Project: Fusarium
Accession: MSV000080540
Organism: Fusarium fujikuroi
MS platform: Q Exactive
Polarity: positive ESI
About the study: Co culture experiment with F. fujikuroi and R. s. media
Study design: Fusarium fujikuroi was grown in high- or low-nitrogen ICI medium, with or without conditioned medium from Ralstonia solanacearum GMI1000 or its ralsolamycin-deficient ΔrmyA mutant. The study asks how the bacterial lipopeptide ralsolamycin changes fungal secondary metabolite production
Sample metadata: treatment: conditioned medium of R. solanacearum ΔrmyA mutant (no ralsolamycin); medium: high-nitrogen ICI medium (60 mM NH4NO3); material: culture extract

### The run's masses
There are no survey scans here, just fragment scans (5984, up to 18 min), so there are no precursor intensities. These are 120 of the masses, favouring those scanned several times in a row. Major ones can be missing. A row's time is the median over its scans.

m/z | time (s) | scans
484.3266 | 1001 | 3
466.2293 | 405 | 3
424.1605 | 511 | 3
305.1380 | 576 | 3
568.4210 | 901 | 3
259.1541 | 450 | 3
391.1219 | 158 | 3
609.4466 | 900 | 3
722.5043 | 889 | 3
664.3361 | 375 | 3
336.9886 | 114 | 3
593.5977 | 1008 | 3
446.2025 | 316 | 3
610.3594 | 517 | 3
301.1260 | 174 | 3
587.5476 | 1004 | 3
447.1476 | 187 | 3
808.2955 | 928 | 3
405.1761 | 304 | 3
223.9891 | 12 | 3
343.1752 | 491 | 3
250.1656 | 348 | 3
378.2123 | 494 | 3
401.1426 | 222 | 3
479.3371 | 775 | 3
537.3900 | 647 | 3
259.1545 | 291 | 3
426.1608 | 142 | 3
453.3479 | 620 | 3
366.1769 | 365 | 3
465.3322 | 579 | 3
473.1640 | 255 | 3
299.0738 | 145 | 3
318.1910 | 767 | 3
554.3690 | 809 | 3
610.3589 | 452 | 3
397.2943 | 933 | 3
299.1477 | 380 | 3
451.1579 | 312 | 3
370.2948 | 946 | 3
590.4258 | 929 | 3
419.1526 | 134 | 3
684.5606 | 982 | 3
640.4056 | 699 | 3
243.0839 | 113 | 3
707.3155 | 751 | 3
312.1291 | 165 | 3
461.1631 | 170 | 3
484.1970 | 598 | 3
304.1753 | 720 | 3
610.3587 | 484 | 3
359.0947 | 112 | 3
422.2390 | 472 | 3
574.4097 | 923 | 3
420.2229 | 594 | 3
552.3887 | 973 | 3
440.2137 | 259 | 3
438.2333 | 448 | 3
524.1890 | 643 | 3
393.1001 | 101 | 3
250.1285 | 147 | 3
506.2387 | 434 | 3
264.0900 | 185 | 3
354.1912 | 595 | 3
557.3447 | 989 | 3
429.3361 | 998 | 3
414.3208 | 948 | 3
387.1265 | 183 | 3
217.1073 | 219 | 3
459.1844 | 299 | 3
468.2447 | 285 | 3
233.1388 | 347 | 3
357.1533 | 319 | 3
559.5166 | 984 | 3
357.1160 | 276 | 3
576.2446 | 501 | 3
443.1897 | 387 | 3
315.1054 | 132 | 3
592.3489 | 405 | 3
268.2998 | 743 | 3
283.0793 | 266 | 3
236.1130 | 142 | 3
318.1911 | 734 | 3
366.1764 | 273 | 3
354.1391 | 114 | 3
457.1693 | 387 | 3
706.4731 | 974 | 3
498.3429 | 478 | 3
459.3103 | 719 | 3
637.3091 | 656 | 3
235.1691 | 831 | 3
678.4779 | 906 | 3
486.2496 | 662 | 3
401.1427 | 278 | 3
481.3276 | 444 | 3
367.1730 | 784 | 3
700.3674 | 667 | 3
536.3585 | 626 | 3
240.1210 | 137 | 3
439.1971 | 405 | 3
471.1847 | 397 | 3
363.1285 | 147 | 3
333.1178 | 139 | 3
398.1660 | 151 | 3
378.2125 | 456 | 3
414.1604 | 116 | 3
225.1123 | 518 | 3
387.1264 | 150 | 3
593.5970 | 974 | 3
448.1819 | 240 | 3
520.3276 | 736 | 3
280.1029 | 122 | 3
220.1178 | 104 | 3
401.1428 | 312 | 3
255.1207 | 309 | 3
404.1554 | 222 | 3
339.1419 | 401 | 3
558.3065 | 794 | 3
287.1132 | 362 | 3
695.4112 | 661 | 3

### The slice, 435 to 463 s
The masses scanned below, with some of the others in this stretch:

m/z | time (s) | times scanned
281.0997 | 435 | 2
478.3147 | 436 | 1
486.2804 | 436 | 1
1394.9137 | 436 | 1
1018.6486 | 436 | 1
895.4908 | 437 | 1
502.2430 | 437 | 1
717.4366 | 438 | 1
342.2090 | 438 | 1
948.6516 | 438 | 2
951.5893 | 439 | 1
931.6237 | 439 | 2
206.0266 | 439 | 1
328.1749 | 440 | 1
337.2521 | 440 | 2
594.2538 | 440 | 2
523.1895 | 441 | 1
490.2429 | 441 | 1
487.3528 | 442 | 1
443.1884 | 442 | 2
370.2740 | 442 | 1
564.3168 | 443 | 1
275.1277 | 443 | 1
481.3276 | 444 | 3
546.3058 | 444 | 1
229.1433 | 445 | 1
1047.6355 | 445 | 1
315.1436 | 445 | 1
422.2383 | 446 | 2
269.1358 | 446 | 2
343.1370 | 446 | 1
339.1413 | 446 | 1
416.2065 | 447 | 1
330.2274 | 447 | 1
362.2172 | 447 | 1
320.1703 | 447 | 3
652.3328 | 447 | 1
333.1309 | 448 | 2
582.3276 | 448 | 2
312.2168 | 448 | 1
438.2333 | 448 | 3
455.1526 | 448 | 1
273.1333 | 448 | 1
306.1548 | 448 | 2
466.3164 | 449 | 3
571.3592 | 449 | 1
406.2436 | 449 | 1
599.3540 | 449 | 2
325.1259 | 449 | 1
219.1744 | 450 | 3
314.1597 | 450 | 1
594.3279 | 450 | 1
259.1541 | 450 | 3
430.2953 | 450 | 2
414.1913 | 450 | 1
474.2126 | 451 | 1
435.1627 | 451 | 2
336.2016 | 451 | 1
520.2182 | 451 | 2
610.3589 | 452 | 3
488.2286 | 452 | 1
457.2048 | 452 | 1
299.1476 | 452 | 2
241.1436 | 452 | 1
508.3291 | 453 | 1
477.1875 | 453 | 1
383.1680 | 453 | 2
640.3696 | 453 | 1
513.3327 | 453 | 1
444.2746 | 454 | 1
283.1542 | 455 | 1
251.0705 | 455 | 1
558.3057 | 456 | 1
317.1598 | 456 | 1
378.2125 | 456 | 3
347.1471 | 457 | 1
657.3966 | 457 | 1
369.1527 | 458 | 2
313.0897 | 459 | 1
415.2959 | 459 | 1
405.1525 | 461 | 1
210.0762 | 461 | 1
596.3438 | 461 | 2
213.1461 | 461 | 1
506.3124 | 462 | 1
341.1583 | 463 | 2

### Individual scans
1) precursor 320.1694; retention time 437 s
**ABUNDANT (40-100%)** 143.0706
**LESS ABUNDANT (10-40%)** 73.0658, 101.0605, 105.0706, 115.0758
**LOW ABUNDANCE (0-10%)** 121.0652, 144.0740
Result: Likely formula C14H22O7 ([M+NH4]+, ion C14H26NO7+).
Annotated peaks: m/z 73.0658 C4H9O+; m/z 101.0605 C5H9O2+; m/z 105.0706 C8H9+; m/z 115.0758 C6H11O2+; m/z 121.0652 C8H9O+

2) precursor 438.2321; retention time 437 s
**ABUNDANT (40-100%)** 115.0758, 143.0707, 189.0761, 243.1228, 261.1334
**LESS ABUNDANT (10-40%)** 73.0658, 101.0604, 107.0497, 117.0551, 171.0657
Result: Fragments with one fitting formula: 117.0551 C5H9O3+, 101.0604 C5H9O2+, 73.0658 C4H9O+. Formula candidates: C23H36NO5S+ 0.13. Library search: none.

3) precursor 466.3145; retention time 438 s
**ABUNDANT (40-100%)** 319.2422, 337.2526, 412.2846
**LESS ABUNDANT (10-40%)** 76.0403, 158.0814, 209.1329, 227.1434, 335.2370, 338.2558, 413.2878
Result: [M+H]+ of C26H43NO6. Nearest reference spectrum glycocholic acid, CC(CCC(=O)NCC(=O)O)C1CCC2C3C(O)CC4CC(O)CCC4(C)C3CC(O)C12C; the fit is partial, so an isomer is as likely.
Annotated peaks: m/z 76.0403 C2H6NO2+; m/z 158.0814 C7H12NO3+; m/z 209.1329 C16H17+; m/z 227.1434 C16H19O+; m/z 319.2422 C24H31+; m/z 337.2526 C24H33O+; m/z 412.2846 C26H38NO3+ (loss of 3 H2O)

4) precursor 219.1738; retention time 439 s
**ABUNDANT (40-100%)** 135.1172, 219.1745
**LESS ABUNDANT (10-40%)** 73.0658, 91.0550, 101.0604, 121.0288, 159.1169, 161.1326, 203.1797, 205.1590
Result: Tentative composition C15H23O+.
Annotated peaks: m/z 73.0658 C4H9O+ (loss of C11H14); m/z 91.0550 C7H7+ (loss of C8H16O); m/z 135.1172 C10H15+ (loss of C5H8O); m/z 159.1169 C12H15+ (loss of C3H8O); m/z 161.1326 C12H17+ (loss of C3H6O); m/z 205.1590 C14H21O+ (loss of CH2); m/z 219.1745 C15H23O+ (precursor)

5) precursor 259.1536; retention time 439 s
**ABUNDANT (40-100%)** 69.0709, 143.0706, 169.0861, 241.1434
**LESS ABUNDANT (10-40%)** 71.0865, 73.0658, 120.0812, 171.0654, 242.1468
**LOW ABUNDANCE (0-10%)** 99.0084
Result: Level 4: C13H22O5 | [M+H]+.
Annotated peaks: m/z 69.0709 C5H9+ (loss of C8H14O5); m/z 71.0865 C5H11+ (loss of C8H12O5); m/z 73.0658 C4H9O+ (loss of C9H14O4); m/z 99.0084 C4H3O3+ (loss of C9H20O2); m/z 169.0861 C9H13O3+ (loss of C4H10O2); m/z 171.0654 C8H11O4+ (loss of C5H12O); m/z 241.1434 C13H21O4+ (loss of H2O)

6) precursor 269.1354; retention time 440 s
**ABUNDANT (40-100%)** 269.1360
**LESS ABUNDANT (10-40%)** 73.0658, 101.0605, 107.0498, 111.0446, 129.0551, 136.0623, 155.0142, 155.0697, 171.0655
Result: Fragments with one fitting formula: 101.0605 C5H9O2+, 73.0658 C4H9O+. No formula scored well. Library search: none.

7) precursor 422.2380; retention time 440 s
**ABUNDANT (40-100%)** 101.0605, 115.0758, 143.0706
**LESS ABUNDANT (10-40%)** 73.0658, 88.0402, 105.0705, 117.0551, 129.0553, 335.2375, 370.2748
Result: Formula candidates: C19H36NO9+ 0.52. If C19H36NO9+: assigned ions: 129.0553 C6H9O3+, 117.0551 C5H9O3+, 115.0758 C6H11O2+, 105.0705 C8H9+, 101.0605 C5H9O2+, 73.0658 C4H9O+. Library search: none.

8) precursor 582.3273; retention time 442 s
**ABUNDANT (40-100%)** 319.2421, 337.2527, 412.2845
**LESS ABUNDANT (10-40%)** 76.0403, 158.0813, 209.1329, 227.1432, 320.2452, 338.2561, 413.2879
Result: Tentative composition C30H48NO10+. This ion alone may not settle the call.
Annotated peaks: m/z 76.0403 C2H6NO2+; m/z 158.0813 C7H12NO3+; m/z 209.1329 C16H17+; m/z 227.1432 C16H19O+; m/z 319.2421 C24H31+; m/z 337.2527 C24H33O+; m/z 412.2845 C26H38NO3+ (loss of C4H10O7)

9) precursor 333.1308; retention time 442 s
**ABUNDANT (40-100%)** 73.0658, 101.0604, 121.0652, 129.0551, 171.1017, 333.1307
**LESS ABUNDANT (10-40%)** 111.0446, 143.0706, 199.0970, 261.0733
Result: Likely formula C16H22O6 ([M+Na]+, ion C16H22NaO6+). A better scan would help confirm this.
Annotated peaks: m/z 73.0658 C4H9O+; m/z 101.0604 C5H9O2+; m/z 111.0446 C6H7O2+; m/z 121.0652 C8H9O+; m/z 129.0551 C6H9O3+; m/z 171.1017 C9H15O3+ (loss of C7H7NaO3); m/z 199.0970 C10H15O4+ (loss of C6H7NaO2); m/z 261.0733 C12H14NaO5+ (loss of C4H8O); m/z 333.1307 C16H22NaO6+ (precursor)

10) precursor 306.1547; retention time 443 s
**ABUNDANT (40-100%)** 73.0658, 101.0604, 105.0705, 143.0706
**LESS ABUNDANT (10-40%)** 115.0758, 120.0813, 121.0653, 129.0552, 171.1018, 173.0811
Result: Tentative composition C13H24NO7+.
Annotated peaks: m/z 73.0658 C4H9O+; m/z 101.0604 C5H9O2+; m/z 105.0705 C8H9+; m/z 115.0758 C6H11O2+ (loss of C7H13NO5); m/z 121.0653 C8H9O+; m/z 129.0552 C6H9O3+ (loss of C7H15NO4); m/z 171.1018 C9H15O3+ (loss of C4H9NO4); m/z 173.0811 C8H13O4+ (loss of C5H11NO3)

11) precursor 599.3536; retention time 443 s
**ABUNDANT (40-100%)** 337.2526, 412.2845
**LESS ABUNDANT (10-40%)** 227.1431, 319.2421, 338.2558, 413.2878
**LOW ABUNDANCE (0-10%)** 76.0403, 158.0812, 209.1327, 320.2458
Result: Likely formula C30H47NO10 ([M+NH4]+, ion C30H51N2O10+). This ion alone may not settle the call.
Annotated peaks: m/z 76.0403 C2H6NO2+; m/z 158.0812 C7H12NO3+; m/z 209.1327 C16H17+; m/z 227.1431 C16H19O+; m/z 319.2421 C24H31+; m/z 412.2845 C23H40O6+•

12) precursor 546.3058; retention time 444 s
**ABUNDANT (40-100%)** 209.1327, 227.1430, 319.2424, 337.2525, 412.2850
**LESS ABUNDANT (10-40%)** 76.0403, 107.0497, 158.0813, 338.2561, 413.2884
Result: Tentative composition C30H44NO8+.
Annotated peaks: m/z 76.0403 C2H6NO2+; m/z 107.0497 C7H7O+; m/z 158.0813 C7H12NO3+; m/z 209.1327 C16H17+; m/z 227.1430 C16H19O+; m/z 319.2424 C24H31+; m/z 337.2525 C24H33O+; m/z 412.2850 C26H38NO3+ (loss of C4H6O5)

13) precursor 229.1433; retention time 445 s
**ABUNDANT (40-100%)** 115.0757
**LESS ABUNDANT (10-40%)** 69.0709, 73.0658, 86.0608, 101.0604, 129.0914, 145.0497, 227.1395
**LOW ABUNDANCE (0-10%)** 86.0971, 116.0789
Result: The ion is C12H21O4+. A better scan would help confirm this.
Annotated peaks: m/z 69.0709 C5H9+ (loss of C7H12O4); m/z 73.0658 C4H9O+ (loss of C8H12O3); m/z 101.0604 C5H9O2+ (loss of C7H12O2); m/z 115.0757 C6H11O2+ (loss of C6H10O2); m/z 129.0914 C7H13O2+ (loss of C5H8O2); m/z 145.0497 C6H9O4+ (loss of C6H12)

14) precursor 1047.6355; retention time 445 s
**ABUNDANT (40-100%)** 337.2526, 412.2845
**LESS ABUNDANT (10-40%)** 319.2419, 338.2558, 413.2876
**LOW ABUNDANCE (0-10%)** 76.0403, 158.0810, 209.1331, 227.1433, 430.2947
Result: Tentative composition C56H91N2O16+.
Annotated peaks: m/z 76.0403 C2H6NO2+; m/z 158.0810 C7H12NO3+; m/z 209.1331 C16H17+; m/z 227.1433 C16H19O+; m/z 319.2419 C24H31+; m/z 337.2526 C24H33O+; m/z 412.2845 C26H38NO3+
Possible structures for C28H45NO8 [2M+H]+ (probability): CC(CCC(=O)NCC(=O)O)C1CCC2C3C(O)CC4CC(OC(=O)CO)CCC4(C)C3CC(O)C12C (in silico) 0.16; something else 0.84

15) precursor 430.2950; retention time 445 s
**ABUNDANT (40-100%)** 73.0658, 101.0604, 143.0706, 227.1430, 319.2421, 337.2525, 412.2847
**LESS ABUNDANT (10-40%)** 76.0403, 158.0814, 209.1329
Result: The ion is C26H40NO4+. Likely class: Steroids and steroid derivatives.
Annotated peaks: m/z 73.0658 C4H9O+; m/z 76.0403 C2H6NO2+; m/z 101.0604 C5H9O2+; m/z 158.0814 C7H12NO3+; m/z 209.1329 C16H17+; m/z 227.1430 C16H19O+; m/z 319.2421 C24H31+; m/z 337.2525 C24H33O+ (loss of C2H7NO3); m/z 412.2847 C26H38NO3+ (loss of H2O)

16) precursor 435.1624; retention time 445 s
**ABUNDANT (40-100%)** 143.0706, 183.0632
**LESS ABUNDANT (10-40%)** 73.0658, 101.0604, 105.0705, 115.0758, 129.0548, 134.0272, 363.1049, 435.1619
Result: Fragments with one fitting formula: 105.0705 C8H9+, 101.0604 C5H9O2+, 73.0658 C4H9O+. Formula candidates: C18H31N2O6S2+ 0.10. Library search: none.

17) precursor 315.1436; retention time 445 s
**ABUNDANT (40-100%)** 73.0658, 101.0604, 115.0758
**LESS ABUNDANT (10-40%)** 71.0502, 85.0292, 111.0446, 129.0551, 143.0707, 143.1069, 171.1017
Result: Formula candidates: C15H23O7+ 0.77. Top candidate: [M+H]+ of C15H22O7. If C15H23O7+: assigned product ions: 171.1017 C9H15O3+, 143.1069 C8H15O2+, 129.0551 C6H9O3+, 115.0758 C6H11O2+, 111.0446 C6H7O2+, 101.0604 C5H9O2+, 85.0292 C4H5O2+, 73.0658 C4H9O+, 71.0502 C4H7O+. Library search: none.

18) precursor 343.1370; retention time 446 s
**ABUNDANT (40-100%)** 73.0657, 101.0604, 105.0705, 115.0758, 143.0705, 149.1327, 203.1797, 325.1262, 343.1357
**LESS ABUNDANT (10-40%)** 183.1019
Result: Tentative composition C14H24NaO8+. This ion alone may not settle the call.
Annotated peaks: m/z 73.0657 C4H9O+; m/z 101.0604 C5H9O2+; m/z 105.0705 C8H9+; m/z 115.0758 C6H11O2+; m/z 149.1327 C11H17+ (loss of C3H7NaO8); m/z 183.1019 C10H15O3+ (loss of C4H9NaO5); m/z 325.1262 C14H22NaO7+ (loss of H2O); m/z 343.1357 C14H24NaO8+ (precursor)

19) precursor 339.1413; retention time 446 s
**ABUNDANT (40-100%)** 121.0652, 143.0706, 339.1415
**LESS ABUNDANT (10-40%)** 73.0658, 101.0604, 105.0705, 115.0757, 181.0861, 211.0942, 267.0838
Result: Fragments with one fitting formula: 105.0705 C8H9+, 101.0604 C5H9O2+, 73.0658 C4H9O+. Formula candidates: C15H24NaO7+ 0.18. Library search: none.

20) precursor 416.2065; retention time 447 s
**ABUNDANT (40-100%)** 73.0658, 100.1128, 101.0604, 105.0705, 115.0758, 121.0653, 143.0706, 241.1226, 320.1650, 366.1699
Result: [M+H]+ of C23H29NO6; a weak lead is CC=C(C=C(C)C=C(C)C=CC=C(C)C(=O)C1C(=O)NC2(O)CCOC12)C(=O)OC or something close to it.
Annotated peaks: m/z 73.0658 C4H9O+; m/z 100.1128 C6H14N+; m/z 101.0604 C5H9O2+; m/z 105.0705 C8H9+; m/z 115.0758 C6H11O2+; m/z 121.0653 C8H9O+; m/z 241.1226 C16H17O2+ (loss of C7H13NO4); m/z 320.1650 C21H22NO2+; m/z 366.1699 C22H24NO4+
Possible structures for C23H29NO6 [M+H]+ (probability): CC=C(C=C(C)C=C(C)C=CC=C(C)C(=O)C1C(=O)NC2(O)CCOC12)C(=O)OC 0.20; something else 0.80

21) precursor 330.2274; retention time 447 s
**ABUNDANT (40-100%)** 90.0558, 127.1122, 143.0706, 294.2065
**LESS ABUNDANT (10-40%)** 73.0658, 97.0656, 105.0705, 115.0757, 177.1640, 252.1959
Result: Likely formula C17H31NO5 ([M+H]+, ion C17H32NO5+).
Annotated peaks: m/z 73.0658 C4H9O+; m/z 90.0558 C3H8NO2+; m/z 97.0656 C6H9O+; m/z 105.0705 C8H9+; m/z 115.0757 C6H11O2+; m/z 127.1122 C8H15O+; m/z 177.1640 C13H21+ (loss of C4H11NO5); m/z 252.1959 C15H26NO2+ (loss of C2H6O3); m/z 294.2065 C17H28NO3+ (loss of 2 H2O)

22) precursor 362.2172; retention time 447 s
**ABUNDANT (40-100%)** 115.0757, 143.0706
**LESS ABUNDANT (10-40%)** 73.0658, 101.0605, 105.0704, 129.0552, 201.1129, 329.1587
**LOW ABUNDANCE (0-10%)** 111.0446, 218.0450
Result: Formula candidates: C17H32NO7+ 0.60. If C17H32NO7+: assigned ions: 201.1129 C10H17O4+, 129.0552 C6H9O3+, 115.0757 C6H11O2+, 111.0446 C6H7O2+, 105.0704 C8H9+, 101.0605 C5H9O2+, 73.0658 C4H9O+. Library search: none.

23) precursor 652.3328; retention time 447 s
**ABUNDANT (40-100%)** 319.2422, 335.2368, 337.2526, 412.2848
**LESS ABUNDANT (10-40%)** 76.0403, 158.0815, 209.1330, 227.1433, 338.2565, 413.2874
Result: Fragments with one fitting formula: 76.0403 C2H6NO2+. Formula candidates: C33H50NO12+ 0.24. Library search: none.

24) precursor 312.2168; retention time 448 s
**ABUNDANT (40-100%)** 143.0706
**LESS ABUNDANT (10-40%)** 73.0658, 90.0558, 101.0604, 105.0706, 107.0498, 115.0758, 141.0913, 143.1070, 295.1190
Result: Comes out with scan 21, and the two masses fit one molecule, C17H31NO5, as [M+H]+ there and [M+H-H2O]+ here. That would make the ion C17H30NO4+.
Annotated peaks: m/z 73.0658 C4H9O+; m/z 90.0558 C3H8NO2+; m/z 101.0604 C5H9O2+; m/z 105.0706 C8H9+; m/z 107.0498 C7H7O+; m/z 115.0758 C6H11O2+ (loss of C11H19NO2); m/z 141.0913 C8H13O2+ (loss of C9H17NO2); m/z 143.1070 C8H15O2+ (loss of C9H15NO2)

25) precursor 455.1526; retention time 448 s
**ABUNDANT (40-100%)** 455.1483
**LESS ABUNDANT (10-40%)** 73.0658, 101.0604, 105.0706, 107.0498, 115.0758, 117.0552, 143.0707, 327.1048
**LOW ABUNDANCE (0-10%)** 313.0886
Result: Fragments with one fitting formula: 117.0552 C5H9O3+, 105.0706 C8H9+, 101.0604 C5H9O2+, 73.0658 C4H9O+. No formula scored well. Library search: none.

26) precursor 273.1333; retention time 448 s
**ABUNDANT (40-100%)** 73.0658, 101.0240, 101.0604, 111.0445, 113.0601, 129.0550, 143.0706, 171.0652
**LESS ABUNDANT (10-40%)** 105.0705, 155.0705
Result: Fragments with one fitting formula: 105.0705 C8H9+, 101.0604 C5H9O2+, 101.0240 C4H5O3+, 73.0658 C4H9O+. No formula scored well. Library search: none.

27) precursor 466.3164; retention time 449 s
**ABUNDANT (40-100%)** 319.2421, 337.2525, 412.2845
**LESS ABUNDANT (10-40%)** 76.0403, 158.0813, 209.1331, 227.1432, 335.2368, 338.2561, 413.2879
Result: C26H43NO6, [M+H]+: glycocholic acid or an isomer (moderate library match). CC(CCC(=O)NCC(=O)O)C1CCC2C3C(O)CC4CC(O)CCC4(C)C3CC(O)C12C.
Annotated peaks: m/z 76.0403 C2H6NO2+; m/z 158.0813 C7H12NO3+; m/z 209.1331 C16H17+; m/z 227.1432 C16H19O+; m/z 319.2421 C24H31+; m/z 337.2525 C24H33O+; m/z 412.2845 C26H38NO3+ (loss of 3 H2O)

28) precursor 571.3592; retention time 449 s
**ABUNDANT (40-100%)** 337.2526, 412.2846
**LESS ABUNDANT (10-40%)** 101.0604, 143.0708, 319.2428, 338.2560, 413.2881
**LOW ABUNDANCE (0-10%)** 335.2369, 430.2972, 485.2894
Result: Tentative composition C29H51N2O9+.
Annotated peaks: m/z 101.0604 C5H9O2+; m/z 412.2846 C26H38NO3+; m/z 430.2972 C26H40NO4+

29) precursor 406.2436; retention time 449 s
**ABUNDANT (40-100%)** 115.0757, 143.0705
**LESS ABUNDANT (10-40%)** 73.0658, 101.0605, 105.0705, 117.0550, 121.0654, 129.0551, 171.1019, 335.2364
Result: Formula candidates: C19H36NO8+ 0.58. Top candidate: [M+NH4]+ of C19H32O8. If C19H36NO8+: assigned product ions: 171.1019 C9H15O3+, 129.0551 C6H9O3+, 121.0654 C8H9O+, 117.0550 C5H9O3+, 115.0757 C6H11O2+, 105.0705 C8H9+, 101.0605 C5H9O2+, 73.0658 C4H9O+. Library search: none.

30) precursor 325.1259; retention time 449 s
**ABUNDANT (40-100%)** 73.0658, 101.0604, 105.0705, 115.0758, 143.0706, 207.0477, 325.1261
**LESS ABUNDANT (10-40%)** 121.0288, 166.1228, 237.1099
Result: Likely formula C14H22O7 ([M+Na]+, ion C14H22NaO7+).
Annotated peaks: m/z 73.0658 C4H9O+; m/z 101.0604 C5H9O2+; m/z 105.0705 C8H9+; m/z 115.0758 C6H11O2+; m/z 121.0288 C7H5O2+; m/z 207.0477 C5H12NaO7+ (loss of C9H10); m/z 237.1099 C11H18NaO4+ (loss of C3H4O3); m/z 325.1261 C14H22NaO7+ (precursor)

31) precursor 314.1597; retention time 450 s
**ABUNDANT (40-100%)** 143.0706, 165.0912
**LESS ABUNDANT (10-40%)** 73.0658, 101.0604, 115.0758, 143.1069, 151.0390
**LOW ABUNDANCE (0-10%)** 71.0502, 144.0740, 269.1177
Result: Likely formula C15H20O6 ([M+NH4]+, ion C15H24NO6+).
Annotated peaks: m/z 71.0502 C4H7O+; m/z 73.0658 C4H9O+; m/z 101.0604 C5H9O2+; m/z 115.0758 C6H11O2+ (loss of C9H13NO4); m/z 143.1069 C8H15O2+ (loss of C7H9NO4); m/z 151.0390 C8H7O3+ (loss of C7H17NO3); m/z 165.0912 C10H13O2+ (loss of C5H11NO4)

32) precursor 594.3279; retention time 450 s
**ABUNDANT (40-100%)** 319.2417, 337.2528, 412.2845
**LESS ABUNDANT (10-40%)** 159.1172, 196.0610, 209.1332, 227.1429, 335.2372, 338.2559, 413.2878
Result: Fragments with one fitting formula: 159.1172 C12H15+. Formula candidates: C31H48NO10+ 0.25. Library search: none.

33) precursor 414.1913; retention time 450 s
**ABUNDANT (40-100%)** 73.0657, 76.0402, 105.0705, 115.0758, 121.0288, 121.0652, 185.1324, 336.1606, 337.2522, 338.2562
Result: Tentative composition C23H28NO6+.
Annotated peaks: m/z 73.0657 C4H9O+; m/z 76.0402 C2H6NO2+; m/z 105.0705 C8H9+; m/z 115.0758 C6H11O2+; m/z 121.0288 C7H5O2+; m/z 121.0652 C8H9O+; m/z 185.1324 C14H17+; m/z 336.1606 C21H22NO3+ (loss of C2H6O3)

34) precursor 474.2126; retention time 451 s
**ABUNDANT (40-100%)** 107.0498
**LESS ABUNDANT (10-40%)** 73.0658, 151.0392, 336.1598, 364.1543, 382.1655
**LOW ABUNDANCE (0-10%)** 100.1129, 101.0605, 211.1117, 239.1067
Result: Likely formula C25H31NO8 ([M+H]+, ion C25H32NO8+).
Annotated peaks: m/z 73.0658 C4H9O+; m/z 100.1129 C6H14N+; m/z 101.0605 C5H9O2+; m/z 107.0498 C7H7O+; m/z 151.0392 C8H7O3+; m/z 211.1117 C15H15O+; m/z 239.1067 C16H15O2+; m/z 336.1598 C21H22NO3+ (loss of C4H10O5); m/z 364.1543 C22H22NO4+; m/z 382.1655 C22H24NO5+ (loss of C3H8O3)

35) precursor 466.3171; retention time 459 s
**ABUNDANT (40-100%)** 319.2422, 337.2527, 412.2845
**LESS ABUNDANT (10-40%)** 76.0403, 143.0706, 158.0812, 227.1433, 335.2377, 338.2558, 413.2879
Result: [M+H]+ of C26H43NO6. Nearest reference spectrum glycocholic acid, CC(CCC(=O)NCC(=O)O)C1CCC2C3C(O)CC4CC(O)CCC4(C)C3CC(O)C12C; the fit is partial, so an isomer is as likely.
Annotated peaks: m/z 76.0403 C2H6NO2+; m/z 158.0812 C7H12NO3+; m/z 227.1433 C16H19O+; m/z 319.2422 C24H31+; m/z 337.2527 C24H33O+; m/z 412.2845 C26H38NO3+ (loss of 3 H2O)

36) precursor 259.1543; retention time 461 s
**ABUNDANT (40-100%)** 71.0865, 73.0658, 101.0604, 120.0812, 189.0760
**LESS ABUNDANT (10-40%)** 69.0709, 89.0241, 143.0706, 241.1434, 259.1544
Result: Fragments with one fitting formula: 120.0812 C8H10N+, 101.0604 C5H9O2+, 89.0241 C3H5O3+, 73.0658 C4H9O+, 71.0865 C5H11+, 69.0709 C5H9+. Often a marker: 120.0812 (phenylalanine immonium); isomers are possible. Formula candidates: C14H19N4O+ 0.10. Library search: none.

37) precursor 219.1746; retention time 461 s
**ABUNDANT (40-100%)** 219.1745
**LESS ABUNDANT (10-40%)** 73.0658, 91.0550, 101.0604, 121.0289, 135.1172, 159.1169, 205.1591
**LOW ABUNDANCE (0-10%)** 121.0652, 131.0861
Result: Tentative composition C15H23O+.
Annotated peaks: m/z 73.0658 C4H9O+ (loss of C11H14); m/z 91.0550 C7H7+ (loss of C8H16O); m/z 121.0652 C8H9O+ (loss of C7H14); m/z 131.0861 C10H11+ (loss of C5H12O); m/z 135.1172 C10H15+ (loss of C5H8O); m/z 159.1169 C12H15+ (loss of C3H8O); m/z 205.1591 C14H21O+ (loss of CH2); m/z 219.1745 C15H23O+ (precursor)

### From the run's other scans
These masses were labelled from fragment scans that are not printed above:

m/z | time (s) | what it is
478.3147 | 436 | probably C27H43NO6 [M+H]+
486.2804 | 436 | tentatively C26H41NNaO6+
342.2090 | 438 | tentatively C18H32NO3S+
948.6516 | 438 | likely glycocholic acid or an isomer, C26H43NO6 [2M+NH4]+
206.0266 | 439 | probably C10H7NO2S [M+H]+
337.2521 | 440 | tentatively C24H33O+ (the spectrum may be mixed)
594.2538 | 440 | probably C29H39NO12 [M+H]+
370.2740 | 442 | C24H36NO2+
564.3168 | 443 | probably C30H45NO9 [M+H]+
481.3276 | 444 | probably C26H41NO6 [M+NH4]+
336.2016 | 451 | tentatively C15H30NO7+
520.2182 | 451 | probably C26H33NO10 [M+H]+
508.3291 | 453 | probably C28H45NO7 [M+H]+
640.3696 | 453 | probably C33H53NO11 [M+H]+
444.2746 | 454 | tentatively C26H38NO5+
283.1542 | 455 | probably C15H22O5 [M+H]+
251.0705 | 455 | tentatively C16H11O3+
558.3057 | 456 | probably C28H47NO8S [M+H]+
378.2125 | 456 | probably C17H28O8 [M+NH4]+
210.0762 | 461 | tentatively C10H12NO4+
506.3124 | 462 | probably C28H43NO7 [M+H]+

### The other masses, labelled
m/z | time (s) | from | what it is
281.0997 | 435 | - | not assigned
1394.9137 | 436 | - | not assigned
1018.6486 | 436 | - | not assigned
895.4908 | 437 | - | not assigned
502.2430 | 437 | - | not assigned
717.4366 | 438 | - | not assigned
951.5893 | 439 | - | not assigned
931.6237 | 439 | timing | probably [2M+H]+ of the molecule that gives 948.6516 (likely glycocholic acid or an isomer)
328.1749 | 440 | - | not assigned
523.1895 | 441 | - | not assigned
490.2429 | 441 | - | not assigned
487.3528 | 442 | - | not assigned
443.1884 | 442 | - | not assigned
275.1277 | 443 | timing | probably [M+H-2H2O]+ of the molecule that gives 333.1309 (C16H22O6)
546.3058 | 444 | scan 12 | tentatively C30H44NO8+
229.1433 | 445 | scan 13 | probably C12H21O4+
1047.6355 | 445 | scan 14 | tentatively C56H91N2O16+
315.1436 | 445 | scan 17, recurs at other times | not assigned (perhaps background, or a peak's tail)
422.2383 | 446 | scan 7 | not assigned
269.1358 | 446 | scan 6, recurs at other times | not assigned (perhaps background, or a peak's tail)
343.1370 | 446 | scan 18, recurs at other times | tentatively C14H24NaO8+ (perhaps background, or a peak's tail)
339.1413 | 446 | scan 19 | not assigned
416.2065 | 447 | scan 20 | tentatively CC=C(C=C(C)C=C(C)C=CC=C(C)C(=O)C1C(=O)NC2(O)CCOC12)C(=O)OC or an isomer, C23H29NO6 [M+H]+
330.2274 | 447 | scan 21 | probably C17H31NO5 [M+H]+
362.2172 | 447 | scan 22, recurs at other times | not assigned (perhaps background, or a peak's tail)
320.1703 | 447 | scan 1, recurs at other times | probably C14H22O7 [M+NH4]+ (perhaps background, or a peak's tail)
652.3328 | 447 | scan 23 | not assigned
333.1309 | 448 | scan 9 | probably C16H22O6 [M+Na]+
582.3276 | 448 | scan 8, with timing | probably [M+H]+ of the molecule that gives 599.3540 (C30H47NO10)
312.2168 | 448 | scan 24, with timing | probably [M+H-H2O]+ of the molecule that gives 330.2274 (C17H31NO5)
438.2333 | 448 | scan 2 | not assigned
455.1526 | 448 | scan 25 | not assigned
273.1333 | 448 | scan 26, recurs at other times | not assigned (perhaps background, or a peak's tail)
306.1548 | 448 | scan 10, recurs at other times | tentatively C13H24NO7+ (perhaps background, or a peak's tail)
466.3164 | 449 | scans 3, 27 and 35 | tentatively glycocholic acid or an isomer, C26H43NO6 [M+H]+
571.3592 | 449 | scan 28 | tentatively C29H51N2O9+
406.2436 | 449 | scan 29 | not assigned
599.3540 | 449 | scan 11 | probably C30H47NO10 [M+NH4]+
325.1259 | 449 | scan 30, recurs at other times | probably C14H22O7 [M+Na]+ (perhaps background, or a peak's tail)
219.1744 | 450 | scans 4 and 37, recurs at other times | tentatively C15H23O+ (perhaps background, or a peak's tail)
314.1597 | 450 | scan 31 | probably C15H20O6 [M+NH4]+
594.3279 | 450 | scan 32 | not assigned
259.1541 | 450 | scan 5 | probably C13H22O5 [M+H]+
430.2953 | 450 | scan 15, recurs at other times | C26H40NO4+ (perhaps background, or a peak's tail)
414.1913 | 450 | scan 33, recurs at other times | tentatively C23H28NO6+ (perhaps background, or a peak's tail)
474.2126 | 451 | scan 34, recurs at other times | probably C25H31NO8 [M+H]+ (perhaps background, or a peak's tail)
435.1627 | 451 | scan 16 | not assigned
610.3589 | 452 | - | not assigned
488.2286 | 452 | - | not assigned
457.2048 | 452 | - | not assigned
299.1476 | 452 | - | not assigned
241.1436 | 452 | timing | probably [M+H-H2O]+ of the molecule that gives 259.1541 (C13H22O5)
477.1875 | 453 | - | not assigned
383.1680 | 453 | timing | probably [M+Na]+ of the molecule that gives 378.2125 (C17H28O8)
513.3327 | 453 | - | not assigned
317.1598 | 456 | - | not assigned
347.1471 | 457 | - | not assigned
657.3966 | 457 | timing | probably [M+NH4]+ of the molecule that gives 640.3696 (C33H53NO11)
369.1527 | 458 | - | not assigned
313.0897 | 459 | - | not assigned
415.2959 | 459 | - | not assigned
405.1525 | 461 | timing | probably [M+2Na-H]+ of the molecule that gives 378.2125 (C17H28O8)
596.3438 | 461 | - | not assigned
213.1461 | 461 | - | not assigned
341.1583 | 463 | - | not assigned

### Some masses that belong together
- At 438 s, 2 masses probably come from one molecule, likely glycocholic acid or an isomer (C26H43NO6): 948.6516 [2M+NH4]+ and 931.6237 [2M+H]+.
- At 447 s, 2 masses probably come from one molecule, C17H31NO5: 330.2274 [M+H]+ and 312.2168 [M+H-H2O]+.
- At 448 s, 2 masses probably come from one molecule, C16H22O6: 333.1309 [M+Na]+ and 275.1277 [M+H-2H2O]+.
- At 449 s, 2 masses probably come from one molecule, C30H47NO10: 599.3540 [M+NH4]+ and 582.3276 [M+H]+.
- At 450 s, 2 masses probably come from one molecule, C13H22O5: 259.1541 [M+H]+ and 241.1436 [M+H-H2O]+.
- At 453 s, 2 masses probably come from one molecule, C33H53NO11: 640.3696 [M+H]+ and 657.3966 [M+NH4]+.
- At 456 s, 3 masses probably come from one molecule, C17H28O8: 378.2125 [M+NH4]+, 383.1680 [M+Na]+ and 405.1525 [M+2Na-H]+.